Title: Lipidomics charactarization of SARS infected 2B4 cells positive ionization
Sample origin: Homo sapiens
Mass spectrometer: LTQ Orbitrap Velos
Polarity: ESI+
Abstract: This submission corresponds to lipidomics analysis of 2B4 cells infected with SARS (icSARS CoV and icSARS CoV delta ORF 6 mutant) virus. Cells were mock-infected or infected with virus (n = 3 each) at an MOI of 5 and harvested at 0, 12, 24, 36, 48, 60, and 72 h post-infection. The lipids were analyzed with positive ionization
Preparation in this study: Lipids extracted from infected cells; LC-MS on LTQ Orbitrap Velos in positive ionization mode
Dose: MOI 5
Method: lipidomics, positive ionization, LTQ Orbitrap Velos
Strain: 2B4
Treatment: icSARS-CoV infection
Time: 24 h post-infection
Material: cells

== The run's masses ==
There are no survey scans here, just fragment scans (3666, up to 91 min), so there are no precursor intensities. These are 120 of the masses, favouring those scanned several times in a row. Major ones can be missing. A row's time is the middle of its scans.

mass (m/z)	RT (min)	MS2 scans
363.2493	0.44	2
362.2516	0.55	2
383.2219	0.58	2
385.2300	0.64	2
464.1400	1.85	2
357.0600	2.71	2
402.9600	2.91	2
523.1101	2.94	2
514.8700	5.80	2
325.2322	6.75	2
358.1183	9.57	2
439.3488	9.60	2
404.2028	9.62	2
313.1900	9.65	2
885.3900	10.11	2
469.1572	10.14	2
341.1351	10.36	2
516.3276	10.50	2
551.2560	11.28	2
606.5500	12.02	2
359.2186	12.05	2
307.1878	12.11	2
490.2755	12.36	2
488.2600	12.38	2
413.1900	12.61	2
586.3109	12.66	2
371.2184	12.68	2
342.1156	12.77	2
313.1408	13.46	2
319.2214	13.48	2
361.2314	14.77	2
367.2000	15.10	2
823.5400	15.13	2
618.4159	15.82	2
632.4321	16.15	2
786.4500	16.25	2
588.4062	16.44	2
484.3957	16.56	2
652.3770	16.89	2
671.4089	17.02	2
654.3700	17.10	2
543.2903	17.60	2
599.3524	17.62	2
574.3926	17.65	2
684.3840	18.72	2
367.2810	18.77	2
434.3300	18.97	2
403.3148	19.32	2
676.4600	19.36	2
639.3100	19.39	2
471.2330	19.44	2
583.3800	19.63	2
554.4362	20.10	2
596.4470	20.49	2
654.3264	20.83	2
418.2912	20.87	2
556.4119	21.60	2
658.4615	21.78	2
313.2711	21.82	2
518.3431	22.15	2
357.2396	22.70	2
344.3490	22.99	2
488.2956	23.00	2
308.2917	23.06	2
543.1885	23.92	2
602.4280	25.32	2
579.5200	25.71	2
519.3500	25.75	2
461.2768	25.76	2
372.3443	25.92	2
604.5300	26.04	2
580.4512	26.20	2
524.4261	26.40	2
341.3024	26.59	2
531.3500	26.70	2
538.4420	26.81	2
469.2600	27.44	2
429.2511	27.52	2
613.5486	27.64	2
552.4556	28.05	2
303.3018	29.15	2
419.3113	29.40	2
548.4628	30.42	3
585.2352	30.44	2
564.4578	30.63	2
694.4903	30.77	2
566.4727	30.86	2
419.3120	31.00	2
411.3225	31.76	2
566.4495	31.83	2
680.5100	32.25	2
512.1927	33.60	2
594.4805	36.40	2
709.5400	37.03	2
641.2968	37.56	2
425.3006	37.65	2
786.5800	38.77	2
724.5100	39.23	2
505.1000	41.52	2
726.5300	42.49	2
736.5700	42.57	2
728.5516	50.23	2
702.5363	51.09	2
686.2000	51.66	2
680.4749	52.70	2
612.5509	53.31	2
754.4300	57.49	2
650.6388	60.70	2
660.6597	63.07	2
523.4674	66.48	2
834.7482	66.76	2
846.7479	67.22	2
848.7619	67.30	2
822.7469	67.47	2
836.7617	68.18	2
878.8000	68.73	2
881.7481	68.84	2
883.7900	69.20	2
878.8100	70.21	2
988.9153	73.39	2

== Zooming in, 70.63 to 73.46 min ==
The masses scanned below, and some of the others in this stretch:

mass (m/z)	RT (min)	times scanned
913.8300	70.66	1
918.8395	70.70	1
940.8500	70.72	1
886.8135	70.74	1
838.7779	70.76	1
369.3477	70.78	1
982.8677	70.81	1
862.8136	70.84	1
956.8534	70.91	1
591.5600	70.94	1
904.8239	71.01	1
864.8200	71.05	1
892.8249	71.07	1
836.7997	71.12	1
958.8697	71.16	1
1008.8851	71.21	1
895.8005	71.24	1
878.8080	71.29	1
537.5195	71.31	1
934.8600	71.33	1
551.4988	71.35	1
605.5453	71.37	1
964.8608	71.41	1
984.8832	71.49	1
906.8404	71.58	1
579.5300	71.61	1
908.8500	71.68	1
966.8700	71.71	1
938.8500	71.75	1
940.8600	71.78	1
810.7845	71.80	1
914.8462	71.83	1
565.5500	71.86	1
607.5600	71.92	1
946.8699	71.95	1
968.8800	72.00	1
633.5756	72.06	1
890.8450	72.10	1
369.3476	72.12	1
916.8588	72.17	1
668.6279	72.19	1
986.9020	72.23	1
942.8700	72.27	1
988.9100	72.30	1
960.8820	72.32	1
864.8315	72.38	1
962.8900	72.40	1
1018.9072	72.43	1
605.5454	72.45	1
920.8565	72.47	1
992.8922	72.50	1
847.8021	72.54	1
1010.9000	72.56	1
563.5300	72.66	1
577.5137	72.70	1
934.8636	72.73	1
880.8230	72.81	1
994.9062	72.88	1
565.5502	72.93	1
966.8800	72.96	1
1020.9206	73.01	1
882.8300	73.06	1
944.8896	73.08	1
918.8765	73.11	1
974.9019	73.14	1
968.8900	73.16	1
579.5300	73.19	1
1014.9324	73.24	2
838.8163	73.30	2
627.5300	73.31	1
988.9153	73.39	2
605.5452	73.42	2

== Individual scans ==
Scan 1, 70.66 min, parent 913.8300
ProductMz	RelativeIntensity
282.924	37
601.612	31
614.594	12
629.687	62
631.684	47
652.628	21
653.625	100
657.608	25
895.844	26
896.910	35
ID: Best ion formula, uncertain: C59H110NO5+. What was isolated is the M+1 isotope of that ion.

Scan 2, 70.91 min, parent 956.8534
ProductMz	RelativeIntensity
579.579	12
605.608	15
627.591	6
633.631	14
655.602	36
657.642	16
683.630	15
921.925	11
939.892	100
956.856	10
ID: Best ion formula, uncertain: C61H114NO6+. Much of the strong signal is not assigned to this ion.

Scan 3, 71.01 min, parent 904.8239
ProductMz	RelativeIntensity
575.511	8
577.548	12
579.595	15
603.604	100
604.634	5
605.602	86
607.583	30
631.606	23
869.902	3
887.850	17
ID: Best ion formula, uncertain: C57H110NO6+. A better scan would help confirm this.

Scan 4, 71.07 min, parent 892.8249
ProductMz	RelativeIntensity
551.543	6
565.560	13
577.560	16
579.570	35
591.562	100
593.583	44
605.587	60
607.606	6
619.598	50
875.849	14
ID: Best ion formula, uncertain: C56H110NO6+. A better scan would help confirm this.

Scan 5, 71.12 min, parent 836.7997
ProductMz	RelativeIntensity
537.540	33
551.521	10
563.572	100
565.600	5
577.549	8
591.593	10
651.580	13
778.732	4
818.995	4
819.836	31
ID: Best ion formula, uncertain: C53H106NO5+.
Peak formulas, by exact mass: m/z 577.549 C38H73O3+; m/z 563.572 C38H75O2+

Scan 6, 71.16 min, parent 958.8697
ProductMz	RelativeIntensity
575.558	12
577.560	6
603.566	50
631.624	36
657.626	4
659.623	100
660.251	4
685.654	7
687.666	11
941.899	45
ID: Best ion formula, uncertain: C61H116NO6+.

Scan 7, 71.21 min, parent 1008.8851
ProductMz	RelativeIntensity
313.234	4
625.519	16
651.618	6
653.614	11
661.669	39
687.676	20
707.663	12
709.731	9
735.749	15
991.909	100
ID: Best ion formula, uncertain: C65H118NO6+.

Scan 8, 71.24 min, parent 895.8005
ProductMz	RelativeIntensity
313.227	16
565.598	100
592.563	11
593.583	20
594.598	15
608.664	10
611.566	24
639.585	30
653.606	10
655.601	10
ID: Best ion formula, uncertain: C59H107O5+. A better scan would help confirm this.

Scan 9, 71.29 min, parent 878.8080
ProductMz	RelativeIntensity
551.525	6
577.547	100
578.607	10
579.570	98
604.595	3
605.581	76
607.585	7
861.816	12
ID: Best ion formula, uncertain: C55H108NO6+.

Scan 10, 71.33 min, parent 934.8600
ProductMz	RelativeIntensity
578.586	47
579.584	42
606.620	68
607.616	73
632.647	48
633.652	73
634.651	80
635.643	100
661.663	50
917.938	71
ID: Best ion formula, uncertain: C59H114NO6+. What was isolated is the M+2 isotope of that ion.

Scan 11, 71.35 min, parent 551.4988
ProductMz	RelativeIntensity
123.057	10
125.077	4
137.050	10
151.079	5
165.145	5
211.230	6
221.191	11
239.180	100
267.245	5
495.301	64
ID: Ion formula C35H67O4+; adduct and structure open. A better scan would help confirm this.

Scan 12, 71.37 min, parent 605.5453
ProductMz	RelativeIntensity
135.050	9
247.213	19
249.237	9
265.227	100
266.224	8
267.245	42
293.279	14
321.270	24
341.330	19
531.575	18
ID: Best ion formula, uncertain: C39H73O4+. A better scan would help confirm this.

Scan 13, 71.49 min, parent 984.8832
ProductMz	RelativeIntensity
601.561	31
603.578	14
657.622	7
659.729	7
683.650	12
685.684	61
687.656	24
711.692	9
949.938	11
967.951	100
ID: Best ion formula, uncertain: C63H118NO6+. A better scan would help confirm this.

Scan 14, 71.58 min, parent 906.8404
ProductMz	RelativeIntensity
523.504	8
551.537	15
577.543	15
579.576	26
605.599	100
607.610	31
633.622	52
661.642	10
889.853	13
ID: Best ion formula, uncertain: C57H112NO6+. A better scan would help confirm this.

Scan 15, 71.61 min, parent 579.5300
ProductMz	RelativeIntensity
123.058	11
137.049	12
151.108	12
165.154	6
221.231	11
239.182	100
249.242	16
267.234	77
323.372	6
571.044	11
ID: Ion formula C37H71O4+; adduct and structure open. A better scan would help confirm this.

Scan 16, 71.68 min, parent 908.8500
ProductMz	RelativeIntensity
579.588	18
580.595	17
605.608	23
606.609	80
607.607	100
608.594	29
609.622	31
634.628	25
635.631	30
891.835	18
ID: Best ion formula, uncertain: C57H112NO6+. What was isolated is the M+2 isotope of that ion.

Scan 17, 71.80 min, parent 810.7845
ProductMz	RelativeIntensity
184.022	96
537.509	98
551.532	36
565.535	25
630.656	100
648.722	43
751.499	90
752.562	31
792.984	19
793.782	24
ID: Best ion formula, uncertain: C51H104NO5+. A better scan would help confirm this.

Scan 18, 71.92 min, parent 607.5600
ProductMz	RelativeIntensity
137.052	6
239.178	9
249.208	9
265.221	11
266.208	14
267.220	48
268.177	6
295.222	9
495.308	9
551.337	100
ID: Ion formula C39H75O4+; adduct and structure open. A better scan would help confirm this.

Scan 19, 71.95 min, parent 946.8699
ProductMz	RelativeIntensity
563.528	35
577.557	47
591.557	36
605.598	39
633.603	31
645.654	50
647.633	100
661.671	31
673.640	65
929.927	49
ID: Best ion formula, uncertain: C60H116NO6+.

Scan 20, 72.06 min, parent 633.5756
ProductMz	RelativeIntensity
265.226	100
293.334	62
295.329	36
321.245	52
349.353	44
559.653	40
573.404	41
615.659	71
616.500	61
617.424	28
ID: Best ion formula, uncertain: C41H77O4+. A better scan would help confirm this.

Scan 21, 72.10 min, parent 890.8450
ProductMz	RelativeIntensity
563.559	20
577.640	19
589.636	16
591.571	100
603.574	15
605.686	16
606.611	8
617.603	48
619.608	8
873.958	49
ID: Best ion formula, uncertain: C57H112NO5+.

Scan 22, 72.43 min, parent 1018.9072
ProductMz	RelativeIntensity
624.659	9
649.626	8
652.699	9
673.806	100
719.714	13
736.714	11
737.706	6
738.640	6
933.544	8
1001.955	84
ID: Best ion formula, uncertain: C67H120NO5+. This ion alone may not settle the call.

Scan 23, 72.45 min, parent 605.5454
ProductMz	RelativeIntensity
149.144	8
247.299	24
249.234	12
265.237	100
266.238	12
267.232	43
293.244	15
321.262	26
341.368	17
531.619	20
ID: Ion formula C39H73O4+; adduct and structure open. A better scan would help confirm this.

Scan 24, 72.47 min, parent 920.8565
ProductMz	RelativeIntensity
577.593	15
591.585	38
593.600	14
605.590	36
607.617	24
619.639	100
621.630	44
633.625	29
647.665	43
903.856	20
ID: Best ion formula, uncertain: C58H114NO6+.

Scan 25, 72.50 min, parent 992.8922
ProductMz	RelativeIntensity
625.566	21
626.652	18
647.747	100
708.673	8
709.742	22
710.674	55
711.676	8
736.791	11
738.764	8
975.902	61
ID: Best ion formula, uncertain: C65H118NO5+. This ion alone may not settle the call.

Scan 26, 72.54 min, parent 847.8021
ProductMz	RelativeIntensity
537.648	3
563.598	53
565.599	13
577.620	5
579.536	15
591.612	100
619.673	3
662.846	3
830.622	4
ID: Best ion formula, uncertain: C55H107O5+. A better scan would help confirm this.

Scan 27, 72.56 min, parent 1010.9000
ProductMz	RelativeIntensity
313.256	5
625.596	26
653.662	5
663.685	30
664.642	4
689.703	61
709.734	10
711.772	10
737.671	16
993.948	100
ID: Best ion formula, uncertain: C65H120NO6+. A better scan would help confirm this.

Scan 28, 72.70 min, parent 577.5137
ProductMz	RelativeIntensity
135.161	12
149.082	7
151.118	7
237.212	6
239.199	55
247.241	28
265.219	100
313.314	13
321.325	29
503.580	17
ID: Best ion formula, uncertain: C37H69O4+.

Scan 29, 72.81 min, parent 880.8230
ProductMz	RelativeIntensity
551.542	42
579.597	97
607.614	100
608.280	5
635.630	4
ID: Ion formula C55H110NO6+; adduct and structure open. A better scan would help confirm this.

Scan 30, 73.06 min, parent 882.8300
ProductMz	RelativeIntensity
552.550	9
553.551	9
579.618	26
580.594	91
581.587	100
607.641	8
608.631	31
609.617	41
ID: Best ion formula, uncertain: C55H110NO6+. What was isolated is the M+2 isotope of that ion.

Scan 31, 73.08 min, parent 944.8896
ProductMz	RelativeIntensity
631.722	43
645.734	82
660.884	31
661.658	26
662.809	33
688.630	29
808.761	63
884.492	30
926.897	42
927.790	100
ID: Best ion formula, uncertain: C61H118NO5+. A better scan would help confirm this.

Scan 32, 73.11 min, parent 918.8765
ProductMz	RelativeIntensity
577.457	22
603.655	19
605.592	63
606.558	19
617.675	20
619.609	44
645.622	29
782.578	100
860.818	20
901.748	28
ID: Best ion formula, uncertain: C59H116NO5+.

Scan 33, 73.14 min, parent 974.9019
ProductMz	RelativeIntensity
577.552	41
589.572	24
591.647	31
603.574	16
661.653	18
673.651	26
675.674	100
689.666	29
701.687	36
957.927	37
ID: Best ion formula, uncertain: C62H120NO6+.

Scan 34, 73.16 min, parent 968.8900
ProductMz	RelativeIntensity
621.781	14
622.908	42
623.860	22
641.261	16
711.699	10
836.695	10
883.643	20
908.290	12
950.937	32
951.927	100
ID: Best ion formula, uncertain: C63H118NO5+. A better scan would help confirm this. Much of the strong signal is not assigned to this ion.

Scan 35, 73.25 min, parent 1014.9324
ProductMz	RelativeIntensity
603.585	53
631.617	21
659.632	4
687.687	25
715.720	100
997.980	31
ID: Best ion formula, uncertain: C65H124NO6+. A better scan would help confirm this.

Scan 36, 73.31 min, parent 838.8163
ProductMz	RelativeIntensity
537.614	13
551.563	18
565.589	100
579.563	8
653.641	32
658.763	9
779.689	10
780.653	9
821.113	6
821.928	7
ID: Best ion formula, uncertain: C53H108NO5+.
Peak formulas, by exact mass: m/z 653.641 C42H85O4+; m/z 565.589 C38H77O2+

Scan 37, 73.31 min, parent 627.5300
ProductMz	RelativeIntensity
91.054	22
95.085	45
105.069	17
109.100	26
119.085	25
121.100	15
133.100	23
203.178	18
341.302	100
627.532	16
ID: Ion C41H71O4+, likely [M+H-H2O]+ of C41H72O5; structure open. Class: Glycerolipids.
Peak formulas, by exact mass: m/z 627.532 C41H71O4+ precursor; m/z 341.302 C21H41O3+; m/z 203.178 C15H23+; m/z 133.100 C10H13+; m/z 121.100 C9H13+; m/z 119.085 C9H11+; m/z 109.100 C8H13+; m/z 105.069 C8H9+; m/z 95.085 C7H11+; m/z 91.054 C7H7+

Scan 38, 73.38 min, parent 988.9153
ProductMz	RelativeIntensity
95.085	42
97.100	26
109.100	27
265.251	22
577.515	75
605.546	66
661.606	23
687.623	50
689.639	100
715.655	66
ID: Level 3: TG 60:2 | C63H118O6 | [M+NH4]+.
Peak formulas, by exact mass: m/z 715.655 C47H87O4+; m/z 689.639 C45H85O4+; m/z 687.623 C45H83O4+; m/z 661.606 C43H81O4+; m/z 605.546 C39H73O4+; m/z 577.515 C37H69O4+; m/z 265.251 C18H33O+; m/z 109.100 C8H13+; m/z 97.100 C7H13+; m/z 95.085 C7H11+

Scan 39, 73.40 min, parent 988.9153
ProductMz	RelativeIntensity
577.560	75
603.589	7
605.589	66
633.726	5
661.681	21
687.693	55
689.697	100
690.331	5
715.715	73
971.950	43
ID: Best ion formula, uncertain: C63H122NO6+. A better scan would help confirm this.
Peak formulas, by exact mass: m/z 687.693 C47H91O2+; m/z 661.681 C45H89O2+

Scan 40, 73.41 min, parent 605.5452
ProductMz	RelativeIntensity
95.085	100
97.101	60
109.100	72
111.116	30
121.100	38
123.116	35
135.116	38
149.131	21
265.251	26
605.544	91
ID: Ion formula C39H73O4+; adduct and structure open.
Peak formulas, by exact mass: m/z 605.544 C39H73O4+ precursor; m/z 265.251 C18H33O+; m/z 149.131 C11H17+; m/z 135.116 C10H15+; m/z 123.116 C9H15+; m/z 121.100 C9H13+; m/z 111.116 C8H15+; m/z 109.100 C8H13+; m/z 97.101 C7H13+; m/z 95.085 C7H11+

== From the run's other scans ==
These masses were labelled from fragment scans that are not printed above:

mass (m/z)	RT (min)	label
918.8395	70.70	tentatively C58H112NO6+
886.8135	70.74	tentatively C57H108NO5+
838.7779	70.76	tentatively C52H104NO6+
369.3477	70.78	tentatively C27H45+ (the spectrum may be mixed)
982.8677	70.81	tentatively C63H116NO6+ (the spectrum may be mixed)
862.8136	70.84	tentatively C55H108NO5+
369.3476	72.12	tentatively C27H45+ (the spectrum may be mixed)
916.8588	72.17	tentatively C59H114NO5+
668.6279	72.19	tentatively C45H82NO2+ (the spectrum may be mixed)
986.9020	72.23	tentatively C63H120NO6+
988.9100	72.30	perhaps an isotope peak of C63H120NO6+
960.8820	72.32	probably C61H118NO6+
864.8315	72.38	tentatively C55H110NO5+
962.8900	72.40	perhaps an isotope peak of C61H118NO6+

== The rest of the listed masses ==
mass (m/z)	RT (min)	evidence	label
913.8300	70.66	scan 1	perhaps an isotope peak of C59H110NO5+
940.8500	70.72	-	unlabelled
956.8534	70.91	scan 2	tentatively C61H114NO6+ (the spectrum may be mixed)
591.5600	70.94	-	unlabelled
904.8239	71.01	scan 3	tentatively C57H110NO6+
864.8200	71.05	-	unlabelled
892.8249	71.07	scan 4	tentatively C56H110NO6+
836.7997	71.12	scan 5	tentatively C53H106NO5+
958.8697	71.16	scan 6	tentatively C61H116NO6+
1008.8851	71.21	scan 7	tentatively C65H118NO6+
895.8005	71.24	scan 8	tentatively C59H107O5+
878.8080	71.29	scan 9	tentatively C55H108NO6+
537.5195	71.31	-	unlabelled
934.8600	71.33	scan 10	perhaps an isotope peak of C59H114NO6+
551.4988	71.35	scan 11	probably C35H67O4+
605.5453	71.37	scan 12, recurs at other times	tentatively C39H73O4+ (perhaps background, or a peak's tail)
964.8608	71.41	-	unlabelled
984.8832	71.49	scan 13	tentatively C63H118NO6+
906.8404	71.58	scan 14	tentatively C57H112NO6+
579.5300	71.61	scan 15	probably C37H71O4+
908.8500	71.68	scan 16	perhaps an isotope peak of C57H112NO6+
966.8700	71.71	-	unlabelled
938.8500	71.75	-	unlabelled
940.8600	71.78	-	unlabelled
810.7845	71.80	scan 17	tentatively C51H104NO5+
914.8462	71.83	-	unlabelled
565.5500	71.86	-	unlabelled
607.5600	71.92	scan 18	probably C39H75O4+
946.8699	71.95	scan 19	tentatively C60H116NO6+
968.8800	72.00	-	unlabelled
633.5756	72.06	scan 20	tentatively C41H77O4+
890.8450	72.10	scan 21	tentatively C57H112NO5+
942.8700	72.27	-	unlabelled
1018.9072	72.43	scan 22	tentatively C67H120NO5+
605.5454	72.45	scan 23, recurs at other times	probably C39H73O4+ (perhaps background, or a peak's tail)
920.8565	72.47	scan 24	tentatively C58H114NO6+
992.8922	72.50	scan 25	tentatively C65H118NO5+
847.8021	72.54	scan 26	tentatively C55H107O5+
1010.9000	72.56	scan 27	tentatively C65H120NO6+
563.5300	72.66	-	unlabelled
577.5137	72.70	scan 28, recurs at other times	tentatively C37H69O4+ (perhaps background, or a peak's tail)
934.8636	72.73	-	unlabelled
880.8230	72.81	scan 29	probably C55H110NO6+
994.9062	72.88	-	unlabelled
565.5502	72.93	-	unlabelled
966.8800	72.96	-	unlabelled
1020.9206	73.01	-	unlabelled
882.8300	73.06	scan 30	perhaps an isotope peak of C55H110NO6+
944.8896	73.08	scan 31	tentatively C61H118NO5+
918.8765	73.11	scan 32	tentatively C59H116NO5+
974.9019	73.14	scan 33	tentatively C62H120NO6+
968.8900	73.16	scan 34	tentatively C63H118NO5+ (the spectrum may be mixed)
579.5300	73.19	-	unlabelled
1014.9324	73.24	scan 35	tentatively C65H124NO6+
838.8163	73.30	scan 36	tentatively C53H108NO5+
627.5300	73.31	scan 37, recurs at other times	probably C41H72O5 [M+H-H2O]+ (perhaps background, or a peak's tail)
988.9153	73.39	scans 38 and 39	TG 60:2, C63H118O6 [M+NH4]+
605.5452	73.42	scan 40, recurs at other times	C39H73O4+ (perhaps background, or a peak's tail)